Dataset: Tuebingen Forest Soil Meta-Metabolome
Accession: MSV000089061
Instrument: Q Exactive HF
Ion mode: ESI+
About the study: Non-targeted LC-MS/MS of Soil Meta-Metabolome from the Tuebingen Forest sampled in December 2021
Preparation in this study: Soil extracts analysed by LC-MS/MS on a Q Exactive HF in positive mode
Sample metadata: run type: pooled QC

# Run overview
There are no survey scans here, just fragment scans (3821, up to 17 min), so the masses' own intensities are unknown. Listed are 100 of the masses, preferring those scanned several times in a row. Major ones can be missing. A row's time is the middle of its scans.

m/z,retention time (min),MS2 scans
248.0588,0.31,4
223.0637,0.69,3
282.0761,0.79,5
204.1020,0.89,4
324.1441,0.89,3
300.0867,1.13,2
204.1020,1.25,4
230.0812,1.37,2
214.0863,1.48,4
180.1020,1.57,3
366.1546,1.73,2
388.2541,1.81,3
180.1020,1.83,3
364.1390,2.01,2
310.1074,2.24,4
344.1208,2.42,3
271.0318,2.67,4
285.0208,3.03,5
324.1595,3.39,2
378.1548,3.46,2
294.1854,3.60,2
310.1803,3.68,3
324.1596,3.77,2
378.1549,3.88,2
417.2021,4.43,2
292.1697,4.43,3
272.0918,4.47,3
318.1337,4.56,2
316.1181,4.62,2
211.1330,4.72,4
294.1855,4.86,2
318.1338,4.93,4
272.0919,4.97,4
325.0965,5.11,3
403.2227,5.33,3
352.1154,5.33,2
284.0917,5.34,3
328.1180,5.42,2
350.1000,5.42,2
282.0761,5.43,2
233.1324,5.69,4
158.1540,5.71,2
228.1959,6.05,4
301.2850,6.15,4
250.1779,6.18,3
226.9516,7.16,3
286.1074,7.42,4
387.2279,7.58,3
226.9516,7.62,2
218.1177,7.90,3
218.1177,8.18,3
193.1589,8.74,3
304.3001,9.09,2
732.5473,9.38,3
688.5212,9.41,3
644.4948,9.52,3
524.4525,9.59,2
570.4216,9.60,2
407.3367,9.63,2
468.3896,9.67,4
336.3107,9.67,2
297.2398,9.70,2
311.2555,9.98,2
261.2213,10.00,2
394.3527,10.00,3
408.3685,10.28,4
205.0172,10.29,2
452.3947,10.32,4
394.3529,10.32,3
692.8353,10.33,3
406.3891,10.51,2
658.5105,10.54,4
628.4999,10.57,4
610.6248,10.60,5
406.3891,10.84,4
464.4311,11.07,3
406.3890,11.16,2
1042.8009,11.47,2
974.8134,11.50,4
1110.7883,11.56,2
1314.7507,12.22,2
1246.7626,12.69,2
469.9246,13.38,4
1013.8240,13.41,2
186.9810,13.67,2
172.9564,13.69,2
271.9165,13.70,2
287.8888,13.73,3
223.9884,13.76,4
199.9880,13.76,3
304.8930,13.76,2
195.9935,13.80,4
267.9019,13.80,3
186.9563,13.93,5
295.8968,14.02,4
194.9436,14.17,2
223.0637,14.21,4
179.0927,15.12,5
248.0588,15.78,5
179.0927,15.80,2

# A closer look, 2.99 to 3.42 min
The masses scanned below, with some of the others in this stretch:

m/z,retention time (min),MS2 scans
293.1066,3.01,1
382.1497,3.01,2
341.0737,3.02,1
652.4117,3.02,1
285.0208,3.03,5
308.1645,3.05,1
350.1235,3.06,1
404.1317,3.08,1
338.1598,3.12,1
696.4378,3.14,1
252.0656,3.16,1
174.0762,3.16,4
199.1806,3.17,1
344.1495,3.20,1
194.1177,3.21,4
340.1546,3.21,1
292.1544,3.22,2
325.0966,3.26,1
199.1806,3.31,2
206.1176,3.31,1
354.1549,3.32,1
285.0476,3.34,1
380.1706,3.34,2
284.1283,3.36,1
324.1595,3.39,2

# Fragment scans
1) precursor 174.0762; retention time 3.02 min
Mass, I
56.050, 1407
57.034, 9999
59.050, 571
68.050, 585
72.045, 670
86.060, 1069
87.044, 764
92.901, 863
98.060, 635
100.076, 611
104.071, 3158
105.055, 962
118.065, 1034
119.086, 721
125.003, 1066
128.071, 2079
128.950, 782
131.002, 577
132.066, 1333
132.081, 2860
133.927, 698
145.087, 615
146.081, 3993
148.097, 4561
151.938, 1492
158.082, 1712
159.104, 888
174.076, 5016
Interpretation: Composition C7H12NO4+; not identified further.
Peak formulas, by exact mass:
- m/z 174.076 precursor
- m/z 146.081 C6H12NO3+ (CO lost)
- m/z 132.066 C5H10NO3+ (C2H2O lost)
- m/z 128.071 C6H10NO2+ (CH2O2 lost)
- m/z 105.055 C4H9O3+ (C3H3NO lost)
- m/z 104.071 C4H10NO2+ (C3H2O2 lost)
- m/z 100.076 C5H10NO+ (C2H2O3 lost)
- m/z 98.060 C5H8NO+ (C2H4O3 lost)
- m/z 87.044 C4H7O2+ (C3H5NO2 lost)
- m/z 86.060 C4H8NO+ (C3H4O3 lost)
- m/z 72.045 C3H6NO+
- m/z 68.050 C4H6N+
- m/z 59.050 C3H7O+
- m/z 57.034 C3H5O+
- m/z 56.050 C3H6N+

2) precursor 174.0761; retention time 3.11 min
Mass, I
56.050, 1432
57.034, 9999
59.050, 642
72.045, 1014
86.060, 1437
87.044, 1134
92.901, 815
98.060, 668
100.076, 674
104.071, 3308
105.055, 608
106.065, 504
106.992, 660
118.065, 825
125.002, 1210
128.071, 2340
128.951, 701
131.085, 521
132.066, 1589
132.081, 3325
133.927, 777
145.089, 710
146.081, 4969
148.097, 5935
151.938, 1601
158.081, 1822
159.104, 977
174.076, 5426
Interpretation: Composition C7H12NO4+; not identified further.
Peak formulas, by exact mass:
- m/z 174.076 precursor
- m/z 146.081 C6H12NO3+ (CO lost)
- m/z 132.066 C5H10NO3+ (C2H2O lost)
- m/z 128.071 C6H10NO2+ (CH2O2 lost)
- m/z 105.055 C4H9O3+ (C3H3NO lost)
- m/z 104.071 C4H10NO2+ (C3H2O2 lost)
- m/z 100.076 C5H10NO+ (C2H2O3 lost)
- m/z 98.060 C5H8NO+ (C2H4O3 lost)
- m/z 87.044 C4H7O2+ (C3H5NO2 lost)
- m/z 86.060 C4H8NO+ (C3H4O3 lost)
- m/z 72.045 C3H6NO+
- m/z 59.050 C3H7O+
- m/z 57.034 C3H5O+
- m/z 56.050 C3H6N+

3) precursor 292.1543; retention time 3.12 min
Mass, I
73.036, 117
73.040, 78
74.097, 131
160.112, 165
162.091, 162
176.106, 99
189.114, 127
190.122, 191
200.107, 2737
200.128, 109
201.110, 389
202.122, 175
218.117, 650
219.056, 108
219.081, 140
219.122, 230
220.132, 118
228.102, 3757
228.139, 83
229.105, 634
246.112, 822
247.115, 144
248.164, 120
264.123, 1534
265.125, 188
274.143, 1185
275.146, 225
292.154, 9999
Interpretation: C16H22NO4+; most likely C16H21NO4 as [M+H]+. No structure assigned.
Peak formulas, by exact mass:
- m/z 292.154 precursor
- m/z 274.143 C16H20NO3+ (H2O lost)
- m/z 264.123 C14H18NO4+ (C2H4 lost)
- m/z 246.112 C14H16NO3+ (C2H6O lost)
- m/z 228.102 C14H14NO2+
- m/z 218.117 C13H16NO2+ (C3H6O2 lost)
- m/z 202.122 C13H16NO+ (C3H6O3 lost)
- m/z 200.107 C13H14NO+ (C3H8O3 lost)
- m/z 162.091 C10H12NO+
- m/z 160.112 C11H14N+

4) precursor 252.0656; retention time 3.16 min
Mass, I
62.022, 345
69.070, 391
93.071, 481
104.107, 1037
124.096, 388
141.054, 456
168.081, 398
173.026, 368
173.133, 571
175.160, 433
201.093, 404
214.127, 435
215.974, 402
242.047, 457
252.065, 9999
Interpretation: Ion formula probably C15H10NO3+. May be an in-source fragment.

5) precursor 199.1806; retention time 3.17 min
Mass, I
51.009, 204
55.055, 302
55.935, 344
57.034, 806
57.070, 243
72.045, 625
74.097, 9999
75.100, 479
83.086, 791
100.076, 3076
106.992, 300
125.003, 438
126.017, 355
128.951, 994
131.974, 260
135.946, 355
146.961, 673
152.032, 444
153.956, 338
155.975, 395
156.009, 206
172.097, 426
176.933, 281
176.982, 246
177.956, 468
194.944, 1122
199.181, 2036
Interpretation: C11H23N2O+; most likely C11H22N2O as [M+H]+. No structure assigned. Class: Organic carbonic acids and derivatives.
Peak formulas, by exact mass:
- m/z 199.181 precursor
- m/z 100.076 C5H10NO+ (C6H13N lost)
- m/z 83.086 C6H11+
- m/z 74.097 C4H12N+
- m/z 72.045 C3H6NO+
- m/z 57.034 C3H5O+
Chance of each structure for C11H22N2O [M+H]+:
- 3-cyclohexyl-1,1-diethylurea, CCN(CC)C(=O)NC1CCCCC1: 0.45
- none of these: 0.55

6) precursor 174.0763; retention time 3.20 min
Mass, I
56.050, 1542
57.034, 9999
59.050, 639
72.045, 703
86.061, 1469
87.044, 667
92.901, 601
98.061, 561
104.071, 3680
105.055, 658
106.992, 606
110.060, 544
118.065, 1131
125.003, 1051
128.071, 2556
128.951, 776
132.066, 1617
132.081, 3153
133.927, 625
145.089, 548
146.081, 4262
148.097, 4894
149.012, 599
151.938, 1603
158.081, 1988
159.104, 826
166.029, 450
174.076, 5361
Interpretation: Composition C7H12NO4+; not identified further.
Peak formulas, by exact mass:
- m/z 174.076 precursor
- m/z 146.081 C6H12NO3+ (CO lost)
- m/z 132.066 C5H10NO3+ (C2H2O lost)
- m/z 128.071 C6H10NO2+ (CH2O2 lost)
- m/z 110.060 C6H8NO+ (CH2O2 + H2O lost)
- m/z 105.055 C4H9O3+ (C3H3NO lost)
- m/z 104.071 C4H10NO2+ (C3H2O2 lost)
- m/z 98.061 C5H8NO+ (C2H4O3 lost)
- m/z 87.044 C4H7O2+ (C3H5NO2 lost)
- m/z 86.061 C4H8NO+ (C3H4O3 lost)
- m/z 72.045 C3H6NO+
- m/z 59.050 C3H7O+
- m/z 57.034 C3H5O+
- m/z 56.050 C3H6N+

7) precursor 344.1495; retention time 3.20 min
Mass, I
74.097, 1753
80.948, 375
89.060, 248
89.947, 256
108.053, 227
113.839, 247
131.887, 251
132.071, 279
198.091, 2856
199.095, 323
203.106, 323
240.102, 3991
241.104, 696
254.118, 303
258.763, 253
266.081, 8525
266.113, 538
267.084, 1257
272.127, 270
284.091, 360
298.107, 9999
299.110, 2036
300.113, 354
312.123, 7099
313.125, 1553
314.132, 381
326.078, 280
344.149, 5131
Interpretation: C19H22NO5+; most likely C19H21NO5 as [M+H]+. No structure assigned.
Peak formulas, by exact mass:
- m/z 344.149 precursor
- m/z 312.123 C18H18NO4+ (CH4O lost)
- m/z 298.107 C17H16NO4+ (C2H6O lost)
- m/z 266.081 C16H12NO3+
- m/z 240.102 C15H14NO2+
- m/z 198.091 C13H12NO+
- m/z 74.097 C4H12N+

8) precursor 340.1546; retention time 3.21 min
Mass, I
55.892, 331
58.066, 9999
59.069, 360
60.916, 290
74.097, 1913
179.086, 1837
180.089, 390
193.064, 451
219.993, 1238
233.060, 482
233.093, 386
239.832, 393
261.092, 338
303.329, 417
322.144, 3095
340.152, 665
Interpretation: Composition C20H22NO4+; not identified further.
Peak formulas, by exact mass:
- m/z 340.152 precursor
- m/z 322.144 C20H20NO3+ (H2O lost)
- m/z 193.064 C14H9O+
- m/z 179.086 C14H11+
- m/z 74.097 C4H12N+
- m/z 58.066 C3H8N+

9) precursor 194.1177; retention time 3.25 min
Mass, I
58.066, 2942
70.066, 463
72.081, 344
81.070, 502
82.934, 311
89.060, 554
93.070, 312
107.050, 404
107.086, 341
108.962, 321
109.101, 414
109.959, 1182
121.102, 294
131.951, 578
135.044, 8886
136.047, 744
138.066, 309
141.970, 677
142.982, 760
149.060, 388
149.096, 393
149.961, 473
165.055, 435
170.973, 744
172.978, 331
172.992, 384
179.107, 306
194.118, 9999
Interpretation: Composition C11H16NO2+; not identified further.
Peak formulas, by exact mass:
- m/z 194.118 precursor
- m/z 149.096 C10H13O+ (CH3NO lost)
- m/z 149.060 C9H9O2+ (C2H7N lost)
- m/z 135.044 C8H7O2+ (C3H9N lost)
- m/z 109.101 C8H13+ (C3H3NO2 lost)
- m/z 107.050 C7H7O+ (C4H9NO lost)
- m/z 81.070 C6H9+
- m/z 70.066 C4H8N+
- m/z 58.066 C3H8N+

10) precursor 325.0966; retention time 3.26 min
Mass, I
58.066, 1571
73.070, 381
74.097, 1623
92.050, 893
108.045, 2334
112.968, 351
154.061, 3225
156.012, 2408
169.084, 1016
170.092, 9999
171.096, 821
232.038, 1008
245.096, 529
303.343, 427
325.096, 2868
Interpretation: C13H17N4O4S+; most likely C13H16N4O4S as [M+H]+. No structure assigned. Class: Benzene and substituted derivatives.
Peak formulas, by exact mass:
- m/z 325.096 precursor
- m/z 232.038 C7H10N3O4S+ (C6H7N lost)
- m/z 170.092 C7H12N3O2+
- m/z 169.084 C7H11N3O2+•
- m/z 156.012 C6H6NO2S+
- m/z 154.061 C6H8N3O2+
- m/z 108.045 C6H6NO+
- m/z 92.050 C6H6N+
- m/z 74.097 C4H12N+
- m/z 58.066 C3H8N+
Chance of each structure for C13H16N4O4S [M+H]+:
- COc1nc(C)nc(NS(=O)(=O)c2ccc(N)cc2)c1OC (in silico): 0.18
- COc1cc(N(C)S(=O)(=O)c2ccc(N)cc2)nc(OC)n1: 0.04
- none of these: 0.78

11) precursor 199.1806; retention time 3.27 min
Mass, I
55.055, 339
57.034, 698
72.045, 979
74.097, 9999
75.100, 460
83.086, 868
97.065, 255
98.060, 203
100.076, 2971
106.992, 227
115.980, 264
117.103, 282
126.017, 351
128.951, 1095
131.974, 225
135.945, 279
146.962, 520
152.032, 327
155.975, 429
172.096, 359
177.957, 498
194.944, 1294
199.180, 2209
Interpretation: C11H23N2O+; most likely C11H22N2O as [M+H]+. No structure assigned. Class: Organic carbonic acids and derivatives.
Peak formulas, by exact mass:
- m/z 199.180 precursor
- m/z 100.076 C5H10NO+ (C6H13N lost)
- m/z 83.086 C6H11+
- m/z 74.097 C4H12N+
- m/z 72.045 C3H6NO+
- m/z 57.034 C3H5O+
Chance of each structure for C11H22N2O [M+H]+:
- 3-cyclohexyl-1,1-diethylurea, CCN(CC)C(=O)NC1CCCCC1: 0.45
- none of these: 0.55

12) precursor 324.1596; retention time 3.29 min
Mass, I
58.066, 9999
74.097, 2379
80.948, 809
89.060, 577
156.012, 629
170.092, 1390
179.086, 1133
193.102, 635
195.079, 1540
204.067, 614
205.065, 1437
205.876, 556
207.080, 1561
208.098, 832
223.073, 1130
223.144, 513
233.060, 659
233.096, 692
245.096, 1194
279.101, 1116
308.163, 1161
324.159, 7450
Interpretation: C20H22NO3+; most likely C20H21NO3 as [M+H]+. No structure assigned.
Peak formulas, by exact mass:
- m/z 324.159 precursor
- m/z 245.096 C18H13O+
- m/z 233.096 C17H13O+ (C3H9NO2 lost)
- m/z 208.098 C11H14NO3+
- m/z 207.080 C15H11O+
- m/z 205.065 C15H9O+
- m/z 193.102 C15H13+
- m/z 179.086 C14H11+
- m/z 74.097 C4H12N+
- m/z 58.066 C3H8N+

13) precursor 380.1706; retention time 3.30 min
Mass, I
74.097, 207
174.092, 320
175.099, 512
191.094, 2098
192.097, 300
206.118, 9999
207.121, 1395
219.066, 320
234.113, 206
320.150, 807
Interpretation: C19H26NO7+; most likely C19H25NO7 as [M+H]+. No structure assigned.
Peak formulas, by exact mass:
- m/z 320.150 C17H22NO5+ (C2H4O2 lost)
- m/z 206.118 C12H16NO2+
- m/z 191.094 C11H13NO2+•

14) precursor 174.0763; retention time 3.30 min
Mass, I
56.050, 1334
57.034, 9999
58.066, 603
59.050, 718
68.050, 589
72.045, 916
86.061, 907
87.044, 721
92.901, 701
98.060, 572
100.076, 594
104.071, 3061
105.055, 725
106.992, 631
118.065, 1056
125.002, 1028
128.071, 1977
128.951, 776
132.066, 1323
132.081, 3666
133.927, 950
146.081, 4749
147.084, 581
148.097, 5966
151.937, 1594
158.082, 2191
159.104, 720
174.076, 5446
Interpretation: Composition C7H12NO4+; not identified further.
Peak formulas, by exact mass:
- m/z 174.076 precursor
- m/z 146.081 C6H12NO3+ (CO lost)
- m/z 132.066 C5H10NO3+ (C2H2O lost)
- m/z 128.071 C6H10NO2+ (CH2O2 lost)
- m/z 105.055 C4H9O3+ (C3H3NO lost)
- m/z 104.071 C4H10NO2+ (C3H2O2 lost)
- m/z 100.076 C5H10NO+ (C2H2O3 lost)
- m/z 98.060 C5H8NO+ (C2H4O3 lost)
- m/z 87.044 C4H7O2+ (C3H5NO2 lost)
- m/z 86.061 C4H8NO+ (C3H4O3 lost)
- m/z 72.045 C3H6NO+
- m/z 68.050 C4H6N+
- m/z 59.050 C3H7O+
- m/z 58.066 C3H8N+
- m/z 57.034 C3H5O+
- m/z 56.050 C3H6N+

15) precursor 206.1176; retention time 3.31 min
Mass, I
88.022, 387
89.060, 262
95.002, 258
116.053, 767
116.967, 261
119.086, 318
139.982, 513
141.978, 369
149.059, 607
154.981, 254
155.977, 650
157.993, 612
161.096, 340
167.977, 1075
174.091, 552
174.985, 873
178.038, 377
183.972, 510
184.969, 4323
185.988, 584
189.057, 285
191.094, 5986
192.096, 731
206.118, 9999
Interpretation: Ion formula probably C12H16NO2+.

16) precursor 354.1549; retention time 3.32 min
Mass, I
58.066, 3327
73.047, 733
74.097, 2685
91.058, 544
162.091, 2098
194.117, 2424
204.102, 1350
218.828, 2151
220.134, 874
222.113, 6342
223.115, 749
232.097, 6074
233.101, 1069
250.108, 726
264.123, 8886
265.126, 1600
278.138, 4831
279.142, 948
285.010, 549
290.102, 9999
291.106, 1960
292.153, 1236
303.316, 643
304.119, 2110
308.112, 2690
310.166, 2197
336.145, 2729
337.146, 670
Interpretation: C17H24NO7+; most likely C17H23NO7 as [M+H]+. No structure assigned.
Peak formulas, by exact mass:
- m/z 336.145 C17H22NO6+ (H2O lost)
- m/z 310.166 C16H24NO5+ (CO2 lost)
- m/z 308.112 C15H18NO6+ (C2H6O lost)
- m/z 304.119 C16H18NO5+
- m/z 290.102 C15H16NO5+
- m/z 278.138 C15H20NO4+ (C2H4O3 lost)
- m/z 264.123 C14H18NO4+ (C3H6O3 lost)
- m/z 250.108 C13H16NO4+
- m/z 232.097 C13H14NO3+
- m/z 222.113 C12H16NO3+
- m/z 220.134 C13H18NO2+
- m/z 204.102 C12H14NO2+
- m/z 194.117 C11H16NO2+
- m/z 162.091 C10H12NO+
- m/z 74.097 C4H12N+
- m/z 58.066 C3H8N+

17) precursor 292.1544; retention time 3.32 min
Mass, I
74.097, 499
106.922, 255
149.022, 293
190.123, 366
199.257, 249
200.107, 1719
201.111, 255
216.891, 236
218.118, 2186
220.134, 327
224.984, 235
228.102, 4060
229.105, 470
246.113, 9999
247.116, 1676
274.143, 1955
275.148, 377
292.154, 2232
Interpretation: C16H22NO4+; most likely C16H21NO4 as [M+H]+. No structure assigned.
Peak formulas, by exact mass:
- m/z 292.154 precursor
- m/z 246.113 C14H16NO3+ (C2H6O lost)
- m/z 228.102 C14H14NO2+
- m/z 218.118 C13H16NO2+ (C3H6O2 lost)
- m/z 200.107 C13H14NO+ (C3H8O3 lost)
- m/z 74.097 C4H12N+

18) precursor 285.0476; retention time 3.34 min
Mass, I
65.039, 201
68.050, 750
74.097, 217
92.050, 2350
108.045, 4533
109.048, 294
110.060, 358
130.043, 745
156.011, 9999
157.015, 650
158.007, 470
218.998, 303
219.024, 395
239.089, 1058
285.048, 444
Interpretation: [M+H]+ of Sulfaethidole (C10H12N4O2S2); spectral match. CCc1nnc(NS(=O)(=O)c2ccc(N)cc2)s1. Class: Benzenoids > Benzene and substituted derivatives.
Peak formulas, by exact mass:
- m/z 285.048 precursor
- m/z 156.011 C6H6NO2S+
- m/z 130.043 C4H8N3S+
- m/z 110.060 C6H8NO+
- m/z 108.045 C6H6NO+
- m/z 92.050 C6H6N+
- m/z 68.050 C4H6N+
- m/z 65.039 C5H5+

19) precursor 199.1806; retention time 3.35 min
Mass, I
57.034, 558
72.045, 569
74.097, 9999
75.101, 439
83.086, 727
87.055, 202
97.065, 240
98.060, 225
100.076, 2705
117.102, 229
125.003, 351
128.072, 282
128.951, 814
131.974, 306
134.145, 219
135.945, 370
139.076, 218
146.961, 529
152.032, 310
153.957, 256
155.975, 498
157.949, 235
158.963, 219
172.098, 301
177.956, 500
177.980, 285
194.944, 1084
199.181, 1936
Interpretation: C11H23N2O+; most likely C11H22N2O as [M+H]+. No structure assigned. Class: Organic carbonic acids and derivatives.
Peak formulas, by exact mass:
- m/z 199.181 precursor
- m/z 100.076 C5H10NO+ (C6H13N lost)
- m/z 83.086 C6H11+
- m/z 74.097 C4H12N+
- m/z 72.045 C3H6NO+
- m/z 57.034 C3H5O+
Chance of each structure for C11H22N2O [M+H]+:
- 3-cyclohexyl-1,1-diethylurea, CCN(CC)C(=O)NC1CCCCC1: 0.45
- none of these: 0.55

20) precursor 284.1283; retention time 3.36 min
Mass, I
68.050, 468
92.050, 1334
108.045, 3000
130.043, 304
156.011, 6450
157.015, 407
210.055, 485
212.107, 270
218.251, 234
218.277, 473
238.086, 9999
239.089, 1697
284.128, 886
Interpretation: C17H18NO3+; most likely C17H17NO3 as [M+H]+. No structure assigned.
Peak formulas, by exact mass:
- m/z 284.128 precursor
- m/z 238.086 C15H12NO2+ (C2H6O lost)
- m/z 210.055 C13H8NO2+ (C4H10O lost)
- m/z 108.045 C6H6NO+
- m/z 92.050 C6H6N+
- m/z 68.050 C4H6N+

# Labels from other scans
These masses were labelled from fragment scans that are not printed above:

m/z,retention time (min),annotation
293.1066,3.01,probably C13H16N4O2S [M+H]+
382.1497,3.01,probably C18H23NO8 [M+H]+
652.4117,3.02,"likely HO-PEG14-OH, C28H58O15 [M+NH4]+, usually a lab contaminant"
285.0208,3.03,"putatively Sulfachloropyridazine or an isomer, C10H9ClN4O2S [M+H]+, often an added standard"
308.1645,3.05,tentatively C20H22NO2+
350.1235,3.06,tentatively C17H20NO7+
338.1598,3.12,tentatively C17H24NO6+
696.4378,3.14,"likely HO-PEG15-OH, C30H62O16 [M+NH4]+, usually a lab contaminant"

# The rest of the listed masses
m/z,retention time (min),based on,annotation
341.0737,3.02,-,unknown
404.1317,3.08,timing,probably [M+Na]+ of the molecule that gives 382.1497 (C18H23NO8)
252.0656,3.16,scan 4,tentatively C15H10NO3+
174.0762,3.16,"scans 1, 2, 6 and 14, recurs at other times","C7H12NO4+ (perhaps background, or a peak's tail)"
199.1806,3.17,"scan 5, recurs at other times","probably C11H22N2O [M+H]+ (perhaps background, or a peak's tail)"
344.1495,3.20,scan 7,probably C19H21NO5 [M+H]+
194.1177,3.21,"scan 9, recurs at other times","C11H16NO2+ (perhaps background, or a peak's tail)"
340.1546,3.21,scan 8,C20H22NO4+
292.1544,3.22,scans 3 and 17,probably C16H21NO4 [M+H]+
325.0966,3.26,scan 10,probably C13H16N4O4S [M+H]+
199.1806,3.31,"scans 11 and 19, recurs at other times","probably C11H22N2O [M+H]+ (perhaps background, or a peak's tail)"
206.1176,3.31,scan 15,tentatively C12H16NO2+
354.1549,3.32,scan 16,probably C17H23NO7 [M+H]+
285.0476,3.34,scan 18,"putatively Sulfaethidole, C10H12N4O2S2 [M+H]+, often an added standard"
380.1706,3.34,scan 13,probably C19H25NO7 [M+H]+
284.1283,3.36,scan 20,probably C17H17NO3 [M+H]+
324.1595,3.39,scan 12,probably C20H21NO3 [M+H]+

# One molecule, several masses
- At 3.01 min, 2 masses probably come from one molecule, C18H23NO8: 382.1497 [M+H]+ and 404.1317 [M+Na]+.